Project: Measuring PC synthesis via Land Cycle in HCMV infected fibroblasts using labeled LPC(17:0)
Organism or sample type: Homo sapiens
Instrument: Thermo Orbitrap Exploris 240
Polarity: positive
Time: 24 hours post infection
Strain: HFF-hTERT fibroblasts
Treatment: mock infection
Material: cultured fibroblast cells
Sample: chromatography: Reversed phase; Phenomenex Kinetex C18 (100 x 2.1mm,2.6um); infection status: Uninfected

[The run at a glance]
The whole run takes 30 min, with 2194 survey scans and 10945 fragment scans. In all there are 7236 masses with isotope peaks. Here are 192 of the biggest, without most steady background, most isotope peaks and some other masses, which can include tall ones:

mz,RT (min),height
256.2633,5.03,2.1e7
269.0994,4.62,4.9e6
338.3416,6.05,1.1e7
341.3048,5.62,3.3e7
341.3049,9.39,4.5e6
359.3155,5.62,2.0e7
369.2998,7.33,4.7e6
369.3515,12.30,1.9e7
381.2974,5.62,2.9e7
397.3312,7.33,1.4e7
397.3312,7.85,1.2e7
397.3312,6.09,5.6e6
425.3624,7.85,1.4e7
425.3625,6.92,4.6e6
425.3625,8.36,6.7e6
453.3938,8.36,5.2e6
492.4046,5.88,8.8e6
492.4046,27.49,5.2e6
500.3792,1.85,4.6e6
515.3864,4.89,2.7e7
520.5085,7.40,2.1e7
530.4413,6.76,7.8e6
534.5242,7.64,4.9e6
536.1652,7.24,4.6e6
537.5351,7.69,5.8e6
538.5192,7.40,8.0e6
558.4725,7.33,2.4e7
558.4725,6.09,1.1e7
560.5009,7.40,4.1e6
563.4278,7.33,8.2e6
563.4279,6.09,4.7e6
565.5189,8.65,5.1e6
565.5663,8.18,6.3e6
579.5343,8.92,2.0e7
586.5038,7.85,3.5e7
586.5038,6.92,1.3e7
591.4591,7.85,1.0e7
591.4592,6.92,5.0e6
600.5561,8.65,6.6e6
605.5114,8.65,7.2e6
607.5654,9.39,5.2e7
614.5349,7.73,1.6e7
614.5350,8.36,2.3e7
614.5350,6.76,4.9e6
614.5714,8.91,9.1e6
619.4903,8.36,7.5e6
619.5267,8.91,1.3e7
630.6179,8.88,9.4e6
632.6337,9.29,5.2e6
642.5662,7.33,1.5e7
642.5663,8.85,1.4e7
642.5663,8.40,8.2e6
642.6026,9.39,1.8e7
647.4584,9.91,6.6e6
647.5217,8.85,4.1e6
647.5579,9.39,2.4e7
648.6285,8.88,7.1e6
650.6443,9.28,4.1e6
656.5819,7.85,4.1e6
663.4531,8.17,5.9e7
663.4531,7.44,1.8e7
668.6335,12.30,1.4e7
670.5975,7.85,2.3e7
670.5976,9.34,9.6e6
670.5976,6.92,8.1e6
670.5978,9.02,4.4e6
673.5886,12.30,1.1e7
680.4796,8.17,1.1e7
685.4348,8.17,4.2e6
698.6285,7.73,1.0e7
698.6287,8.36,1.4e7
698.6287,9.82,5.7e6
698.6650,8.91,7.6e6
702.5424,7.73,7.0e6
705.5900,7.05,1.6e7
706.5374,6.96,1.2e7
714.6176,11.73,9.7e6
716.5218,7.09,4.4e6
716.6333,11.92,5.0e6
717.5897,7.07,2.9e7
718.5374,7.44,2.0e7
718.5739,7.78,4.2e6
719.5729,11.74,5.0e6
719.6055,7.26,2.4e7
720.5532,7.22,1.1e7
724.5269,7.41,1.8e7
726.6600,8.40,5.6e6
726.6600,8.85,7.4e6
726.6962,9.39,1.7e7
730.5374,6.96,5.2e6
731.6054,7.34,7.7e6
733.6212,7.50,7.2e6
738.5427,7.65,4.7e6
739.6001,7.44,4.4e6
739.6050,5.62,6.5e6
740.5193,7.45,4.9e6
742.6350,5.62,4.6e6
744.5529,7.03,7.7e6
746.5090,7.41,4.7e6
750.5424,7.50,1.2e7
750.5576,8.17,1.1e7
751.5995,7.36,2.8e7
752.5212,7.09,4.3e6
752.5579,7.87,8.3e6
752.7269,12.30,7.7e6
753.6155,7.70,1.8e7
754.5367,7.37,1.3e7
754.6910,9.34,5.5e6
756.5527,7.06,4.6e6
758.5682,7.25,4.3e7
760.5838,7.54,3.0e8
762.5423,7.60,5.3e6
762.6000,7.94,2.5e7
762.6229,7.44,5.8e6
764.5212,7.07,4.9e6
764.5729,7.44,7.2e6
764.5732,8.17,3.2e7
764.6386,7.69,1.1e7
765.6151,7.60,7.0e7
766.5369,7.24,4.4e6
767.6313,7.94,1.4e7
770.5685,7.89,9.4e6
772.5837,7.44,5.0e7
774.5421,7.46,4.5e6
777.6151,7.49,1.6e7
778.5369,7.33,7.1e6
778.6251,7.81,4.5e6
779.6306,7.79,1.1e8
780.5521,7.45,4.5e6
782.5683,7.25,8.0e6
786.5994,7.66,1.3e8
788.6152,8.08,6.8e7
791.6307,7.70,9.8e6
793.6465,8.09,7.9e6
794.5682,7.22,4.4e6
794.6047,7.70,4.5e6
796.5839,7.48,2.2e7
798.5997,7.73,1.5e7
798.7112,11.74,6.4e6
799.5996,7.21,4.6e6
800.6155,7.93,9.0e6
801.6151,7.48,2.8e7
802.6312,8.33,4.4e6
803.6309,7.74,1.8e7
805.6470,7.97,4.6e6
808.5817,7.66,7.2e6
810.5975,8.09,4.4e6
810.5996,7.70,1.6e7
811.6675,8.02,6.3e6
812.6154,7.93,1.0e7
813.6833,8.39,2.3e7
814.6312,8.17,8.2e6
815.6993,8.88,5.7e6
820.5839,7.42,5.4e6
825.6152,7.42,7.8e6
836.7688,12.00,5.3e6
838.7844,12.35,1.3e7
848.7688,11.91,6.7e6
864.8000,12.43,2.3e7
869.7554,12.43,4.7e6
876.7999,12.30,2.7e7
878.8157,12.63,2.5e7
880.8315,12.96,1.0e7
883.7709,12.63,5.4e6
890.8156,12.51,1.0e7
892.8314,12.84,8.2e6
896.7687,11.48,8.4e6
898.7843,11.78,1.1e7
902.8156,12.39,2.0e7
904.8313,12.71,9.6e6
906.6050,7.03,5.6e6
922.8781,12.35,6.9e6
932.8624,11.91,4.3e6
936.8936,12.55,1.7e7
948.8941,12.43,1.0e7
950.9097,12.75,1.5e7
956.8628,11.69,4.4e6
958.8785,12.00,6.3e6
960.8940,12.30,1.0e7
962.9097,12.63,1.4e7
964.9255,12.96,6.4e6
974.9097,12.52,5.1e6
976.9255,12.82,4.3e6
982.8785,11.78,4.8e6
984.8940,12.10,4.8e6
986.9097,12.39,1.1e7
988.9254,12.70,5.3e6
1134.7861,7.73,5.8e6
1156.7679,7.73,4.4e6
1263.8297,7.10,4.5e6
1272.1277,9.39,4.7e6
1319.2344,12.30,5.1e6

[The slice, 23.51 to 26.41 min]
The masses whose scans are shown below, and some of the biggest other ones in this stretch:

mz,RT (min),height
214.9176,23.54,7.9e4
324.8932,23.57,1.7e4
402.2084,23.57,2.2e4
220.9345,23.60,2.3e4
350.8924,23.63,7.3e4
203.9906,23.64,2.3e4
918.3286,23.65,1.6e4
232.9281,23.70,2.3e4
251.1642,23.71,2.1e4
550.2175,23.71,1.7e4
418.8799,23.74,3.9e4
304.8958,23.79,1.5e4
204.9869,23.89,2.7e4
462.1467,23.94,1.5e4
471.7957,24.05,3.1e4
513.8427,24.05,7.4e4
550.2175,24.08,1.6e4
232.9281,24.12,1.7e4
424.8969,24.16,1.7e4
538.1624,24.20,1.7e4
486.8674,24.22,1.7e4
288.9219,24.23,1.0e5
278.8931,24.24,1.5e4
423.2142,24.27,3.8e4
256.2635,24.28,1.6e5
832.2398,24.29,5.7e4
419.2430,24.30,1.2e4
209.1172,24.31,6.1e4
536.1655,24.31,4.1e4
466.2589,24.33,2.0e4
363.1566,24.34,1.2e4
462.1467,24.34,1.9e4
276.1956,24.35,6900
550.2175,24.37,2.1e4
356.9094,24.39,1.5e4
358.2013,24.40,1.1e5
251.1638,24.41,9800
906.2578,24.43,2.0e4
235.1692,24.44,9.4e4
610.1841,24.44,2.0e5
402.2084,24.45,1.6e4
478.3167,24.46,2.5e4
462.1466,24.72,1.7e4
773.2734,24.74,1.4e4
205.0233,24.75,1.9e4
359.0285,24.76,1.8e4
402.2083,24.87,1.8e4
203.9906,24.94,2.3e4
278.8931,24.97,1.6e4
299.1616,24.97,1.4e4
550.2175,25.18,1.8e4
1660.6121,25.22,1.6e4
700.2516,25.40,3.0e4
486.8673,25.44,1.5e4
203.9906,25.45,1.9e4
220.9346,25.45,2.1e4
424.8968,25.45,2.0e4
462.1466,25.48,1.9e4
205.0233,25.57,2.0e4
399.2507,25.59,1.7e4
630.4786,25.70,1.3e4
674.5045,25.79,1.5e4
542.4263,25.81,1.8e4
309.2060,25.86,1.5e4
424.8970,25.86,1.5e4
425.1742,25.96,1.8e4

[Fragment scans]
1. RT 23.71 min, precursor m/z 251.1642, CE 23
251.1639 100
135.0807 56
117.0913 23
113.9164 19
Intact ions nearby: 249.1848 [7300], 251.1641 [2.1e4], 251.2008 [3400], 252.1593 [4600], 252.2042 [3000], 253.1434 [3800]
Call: Ion formula C15H23O3+; adduct and structure open. Confidence 0.99.
Assigned peaks:
- m/z 117.0913 C6H13O2+
- m/z 135.0807 C9H11O+
- m/z 251.1639 C15H23O3+ (precursor)

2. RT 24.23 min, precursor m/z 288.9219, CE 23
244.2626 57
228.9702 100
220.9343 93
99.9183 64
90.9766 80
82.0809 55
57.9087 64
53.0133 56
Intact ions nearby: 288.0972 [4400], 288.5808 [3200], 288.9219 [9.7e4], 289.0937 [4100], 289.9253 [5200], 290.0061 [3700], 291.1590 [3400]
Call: Likely inorganic or metal-containing ion. Confidence 0.65.

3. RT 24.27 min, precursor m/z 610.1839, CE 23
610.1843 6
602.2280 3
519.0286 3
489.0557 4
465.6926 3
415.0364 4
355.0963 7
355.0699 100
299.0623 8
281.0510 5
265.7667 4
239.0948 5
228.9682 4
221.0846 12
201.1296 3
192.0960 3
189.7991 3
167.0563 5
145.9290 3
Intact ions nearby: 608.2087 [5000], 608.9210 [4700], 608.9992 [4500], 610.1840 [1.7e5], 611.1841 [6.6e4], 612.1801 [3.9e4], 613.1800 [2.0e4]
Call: Likely siloxane background ion. A better scan would help confirm this. Confidence 0.93.

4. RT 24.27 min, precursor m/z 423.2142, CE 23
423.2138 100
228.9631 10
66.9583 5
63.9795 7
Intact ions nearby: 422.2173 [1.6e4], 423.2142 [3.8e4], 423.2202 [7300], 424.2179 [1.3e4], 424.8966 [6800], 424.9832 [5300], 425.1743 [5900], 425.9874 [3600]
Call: Ion formula probably C24H32NaO5+. This ion alone may not settle the call.

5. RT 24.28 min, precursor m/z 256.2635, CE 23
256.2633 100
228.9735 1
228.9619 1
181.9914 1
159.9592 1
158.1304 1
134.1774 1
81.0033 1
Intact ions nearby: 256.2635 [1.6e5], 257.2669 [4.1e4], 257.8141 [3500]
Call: Ion formula probably C16H34NO+.

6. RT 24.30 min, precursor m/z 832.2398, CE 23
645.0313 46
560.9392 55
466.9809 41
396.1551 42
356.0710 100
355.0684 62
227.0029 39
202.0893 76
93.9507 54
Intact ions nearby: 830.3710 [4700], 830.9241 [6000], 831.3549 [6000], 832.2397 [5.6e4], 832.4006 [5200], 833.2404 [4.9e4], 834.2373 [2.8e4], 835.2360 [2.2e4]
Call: Likely siloxane background ion. A better scan would help confirm this. Confidence 0.93.

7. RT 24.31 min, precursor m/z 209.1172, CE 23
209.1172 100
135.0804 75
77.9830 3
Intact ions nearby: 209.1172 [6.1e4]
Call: Ion formula C12H17O3+; adduct and structure open. A better scan would help confirm this. Confidence 0.97.
Assigned peaks:
- m/z 135.0804 C9H11O+ loss of C3H6O2
- m/z 209.1172 C12H17O3+ (precursor)

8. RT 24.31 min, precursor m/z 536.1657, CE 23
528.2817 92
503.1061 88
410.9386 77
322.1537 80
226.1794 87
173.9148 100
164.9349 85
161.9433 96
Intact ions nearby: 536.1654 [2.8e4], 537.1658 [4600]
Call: Likely siloxane background ion. A better scan would help confirm this. Confidence 0.93.

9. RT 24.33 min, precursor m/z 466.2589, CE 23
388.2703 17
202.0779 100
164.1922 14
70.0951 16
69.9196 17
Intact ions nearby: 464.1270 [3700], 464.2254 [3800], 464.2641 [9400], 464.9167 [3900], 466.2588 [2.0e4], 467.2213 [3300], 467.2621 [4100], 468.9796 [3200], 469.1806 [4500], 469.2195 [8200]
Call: Tentative formulas, best first: C20H40N3O7S+ 0.10.

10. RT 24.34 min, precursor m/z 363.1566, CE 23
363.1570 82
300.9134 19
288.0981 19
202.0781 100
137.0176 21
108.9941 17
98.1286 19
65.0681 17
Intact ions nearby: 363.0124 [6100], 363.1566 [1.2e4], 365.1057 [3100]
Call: Ion formula probably C21H24NaO4+. This ion alone may not settle the call. Much of the strong signal is not assigned to this ion.

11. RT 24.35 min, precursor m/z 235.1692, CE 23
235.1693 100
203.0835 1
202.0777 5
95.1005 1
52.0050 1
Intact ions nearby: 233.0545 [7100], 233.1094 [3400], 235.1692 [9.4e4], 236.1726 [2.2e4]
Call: Ion formula probably C15H23O2+. A better scan would help confirm this.

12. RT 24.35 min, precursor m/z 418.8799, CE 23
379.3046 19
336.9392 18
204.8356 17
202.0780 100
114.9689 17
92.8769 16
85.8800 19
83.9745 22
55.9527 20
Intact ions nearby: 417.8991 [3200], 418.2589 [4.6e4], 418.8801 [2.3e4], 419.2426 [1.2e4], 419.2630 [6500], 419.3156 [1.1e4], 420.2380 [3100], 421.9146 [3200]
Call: Likely inorganic or metal-containing ion. Confidence 0.65. The spectrum may be mixed.

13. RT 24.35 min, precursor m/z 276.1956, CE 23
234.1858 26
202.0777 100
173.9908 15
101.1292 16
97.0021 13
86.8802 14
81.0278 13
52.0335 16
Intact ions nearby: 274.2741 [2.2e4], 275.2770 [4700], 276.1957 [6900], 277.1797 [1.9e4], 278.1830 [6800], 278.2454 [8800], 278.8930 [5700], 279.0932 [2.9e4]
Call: Likely formula C17H25NO2 ([M+H]+, ion C17H26NO2+). Much of the strong signal is not assigned to this ion.

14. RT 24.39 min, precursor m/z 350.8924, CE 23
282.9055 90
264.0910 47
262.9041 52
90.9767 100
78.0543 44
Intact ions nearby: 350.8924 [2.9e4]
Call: Likely inorganic or metal-containing ion. Confidence 0.65.

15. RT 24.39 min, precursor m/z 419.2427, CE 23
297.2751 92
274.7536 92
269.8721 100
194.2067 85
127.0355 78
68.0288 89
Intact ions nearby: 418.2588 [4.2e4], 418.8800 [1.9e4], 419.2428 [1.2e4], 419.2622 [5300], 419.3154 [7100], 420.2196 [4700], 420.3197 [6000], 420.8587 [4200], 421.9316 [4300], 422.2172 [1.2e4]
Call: Ion formula probably C24H35O6+. This ion alone may not settle the call. Much of the strong signal is not assigned to this ion. The spectrum may be mixed.

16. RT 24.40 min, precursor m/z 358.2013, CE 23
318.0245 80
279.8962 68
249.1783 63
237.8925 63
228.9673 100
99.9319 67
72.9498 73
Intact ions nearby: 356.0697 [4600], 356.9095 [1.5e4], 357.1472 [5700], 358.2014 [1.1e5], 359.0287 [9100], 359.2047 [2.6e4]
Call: Ion formula C21H28NO4+; adduct and structure open. A better scan would help confirm this. Much of the strong signal is not assigned to this ion.

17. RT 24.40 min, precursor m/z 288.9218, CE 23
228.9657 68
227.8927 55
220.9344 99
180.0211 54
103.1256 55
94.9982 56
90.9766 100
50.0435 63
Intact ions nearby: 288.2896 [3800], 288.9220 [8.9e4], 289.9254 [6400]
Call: Likely inorganic or metal-containing ion. A better scan would help confirm this. Confidence 0.78.

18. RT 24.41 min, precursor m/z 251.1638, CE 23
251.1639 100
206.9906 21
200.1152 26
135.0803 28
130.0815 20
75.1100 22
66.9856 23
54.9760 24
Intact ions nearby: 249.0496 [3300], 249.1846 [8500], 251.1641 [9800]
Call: Ion formula probably C15H23O3+.

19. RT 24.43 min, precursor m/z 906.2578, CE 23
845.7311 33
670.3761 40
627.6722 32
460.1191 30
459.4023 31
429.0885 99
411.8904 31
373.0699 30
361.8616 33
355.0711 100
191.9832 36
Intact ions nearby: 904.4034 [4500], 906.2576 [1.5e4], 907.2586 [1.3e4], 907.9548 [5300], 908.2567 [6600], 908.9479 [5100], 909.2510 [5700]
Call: Likely siloxane background ion. A better scan would help confirm this. Confidence 0.93.

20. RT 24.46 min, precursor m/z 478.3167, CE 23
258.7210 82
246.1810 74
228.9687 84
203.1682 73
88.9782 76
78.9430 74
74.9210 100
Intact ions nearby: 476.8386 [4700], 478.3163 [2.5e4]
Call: Ion formula probably C27H44NO6+. A better scan would help confirm this. Much of the strong signal is not assigned to this ion.

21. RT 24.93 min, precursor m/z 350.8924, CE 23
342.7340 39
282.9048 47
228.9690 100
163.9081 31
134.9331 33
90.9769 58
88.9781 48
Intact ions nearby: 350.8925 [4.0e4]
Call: Likely inorganic or metal-containing ion. Confidence 0.65.

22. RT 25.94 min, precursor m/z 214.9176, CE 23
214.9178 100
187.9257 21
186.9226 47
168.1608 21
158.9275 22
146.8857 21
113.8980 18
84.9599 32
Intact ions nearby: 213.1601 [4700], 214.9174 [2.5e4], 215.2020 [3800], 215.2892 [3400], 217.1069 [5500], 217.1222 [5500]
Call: Likely inorganic or metal-containing ion. Confidence 0.65.

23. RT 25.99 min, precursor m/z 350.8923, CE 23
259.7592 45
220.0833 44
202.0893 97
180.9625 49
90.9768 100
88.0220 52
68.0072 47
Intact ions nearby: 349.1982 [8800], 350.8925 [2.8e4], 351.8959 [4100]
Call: Likely inorganic or metal-containing ion. A better scan would help confirm this. Confidence 0.78.

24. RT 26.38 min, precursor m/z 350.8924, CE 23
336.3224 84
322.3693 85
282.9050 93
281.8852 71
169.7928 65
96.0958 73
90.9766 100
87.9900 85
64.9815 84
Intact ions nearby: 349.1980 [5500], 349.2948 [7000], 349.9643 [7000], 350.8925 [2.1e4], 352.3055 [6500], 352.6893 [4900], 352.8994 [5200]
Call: Likely inorganic or metal-containing ion. A better scan would help confirm this. Confidence 0.78.

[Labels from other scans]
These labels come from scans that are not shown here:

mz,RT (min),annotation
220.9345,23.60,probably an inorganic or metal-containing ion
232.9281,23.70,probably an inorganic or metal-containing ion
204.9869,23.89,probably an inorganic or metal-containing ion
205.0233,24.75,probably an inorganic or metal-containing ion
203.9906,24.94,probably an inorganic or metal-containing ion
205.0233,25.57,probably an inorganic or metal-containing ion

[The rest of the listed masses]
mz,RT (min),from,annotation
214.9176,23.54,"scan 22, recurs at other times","probably an inorganic or metal-containing ion (perhaps background, or a peak's tail)"
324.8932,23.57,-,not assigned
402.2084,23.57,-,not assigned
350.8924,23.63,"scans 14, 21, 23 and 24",probably an inorganic or metal-containing ion
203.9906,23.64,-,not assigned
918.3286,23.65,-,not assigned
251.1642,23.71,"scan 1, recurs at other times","C15H23O3+ (perhaps background, or a peak's tail)"
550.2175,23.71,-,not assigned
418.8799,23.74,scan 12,probably an inorganic or metal-containing ion
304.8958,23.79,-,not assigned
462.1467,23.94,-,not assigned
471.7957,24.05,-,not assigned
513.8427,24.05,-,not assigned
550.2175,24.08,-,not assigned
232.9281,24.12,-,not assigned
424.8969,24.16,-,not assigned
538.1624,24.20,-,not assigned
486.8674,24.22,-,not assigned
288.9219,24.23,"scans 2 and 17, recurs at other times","probably an inorganic or metal-containing ion (perhaps background, or a peak's tail)"
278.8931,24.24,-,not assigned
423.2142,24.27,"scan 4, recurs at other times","tentatively C24H32NaO5+ (perhaps background, or a peak's tail)"
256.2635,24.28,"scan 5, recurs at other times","tentatively C16H34NO+ (perhaps background, or a peak's tail)"
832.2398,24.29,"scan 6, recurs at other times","probably a siloxane background ion (perhaps background, or a peak's tail)"
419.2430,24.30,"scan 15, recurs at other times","tentatively C24H35O6+ (the spectrum may be mixed) (perhaps background, or a peak's tail)"
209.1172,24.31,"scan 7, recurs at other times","probably C12H17O3+ (perhaps background, or a peak's tail)"
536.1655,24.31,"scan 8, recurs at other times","probably a siloxane background ion (perhaps background, or a peak's tail)"
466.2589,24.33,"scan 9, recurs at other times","not assigned (perhaps background, or a peak's tail)"
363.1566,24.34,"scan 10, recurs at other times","tentatively C21H24NaO4+ (the spectrum may be mixed) (perhaps background, or a peak's tail)"
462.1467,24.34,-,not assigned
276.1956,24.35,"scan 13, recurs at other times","probably C17H25NO2 [M+H]+ (the spectrum may be mixed) (perhaps background, or a peak's tail)"
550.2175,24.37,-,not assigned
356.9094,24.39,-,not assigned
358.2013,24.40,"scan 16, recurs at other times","probably C21H28NO4+ (the spectrum may be mixed) (perhaps background, or a peak's tail)"
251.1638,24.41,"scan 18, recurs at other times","tentatively C15H23O3+ (perhaps background, or a peak's tail)"
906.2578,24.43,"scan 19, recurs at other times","probably a siloxane background ion (perhaps background, or a peak's tail)"
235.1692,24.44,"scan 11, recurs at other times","tentatively C15H23O2+ (perhaps background, or a peak's tail)"
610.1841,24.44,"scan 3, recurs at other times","probably a siloxane background ion (perhaps background, or a peak's tail)"
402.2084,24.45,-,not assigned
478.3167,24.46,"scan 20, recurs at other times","tentatively C27H44NO6+ (the spectrum may be mixed) (perhaps background, or a peak's tail)"
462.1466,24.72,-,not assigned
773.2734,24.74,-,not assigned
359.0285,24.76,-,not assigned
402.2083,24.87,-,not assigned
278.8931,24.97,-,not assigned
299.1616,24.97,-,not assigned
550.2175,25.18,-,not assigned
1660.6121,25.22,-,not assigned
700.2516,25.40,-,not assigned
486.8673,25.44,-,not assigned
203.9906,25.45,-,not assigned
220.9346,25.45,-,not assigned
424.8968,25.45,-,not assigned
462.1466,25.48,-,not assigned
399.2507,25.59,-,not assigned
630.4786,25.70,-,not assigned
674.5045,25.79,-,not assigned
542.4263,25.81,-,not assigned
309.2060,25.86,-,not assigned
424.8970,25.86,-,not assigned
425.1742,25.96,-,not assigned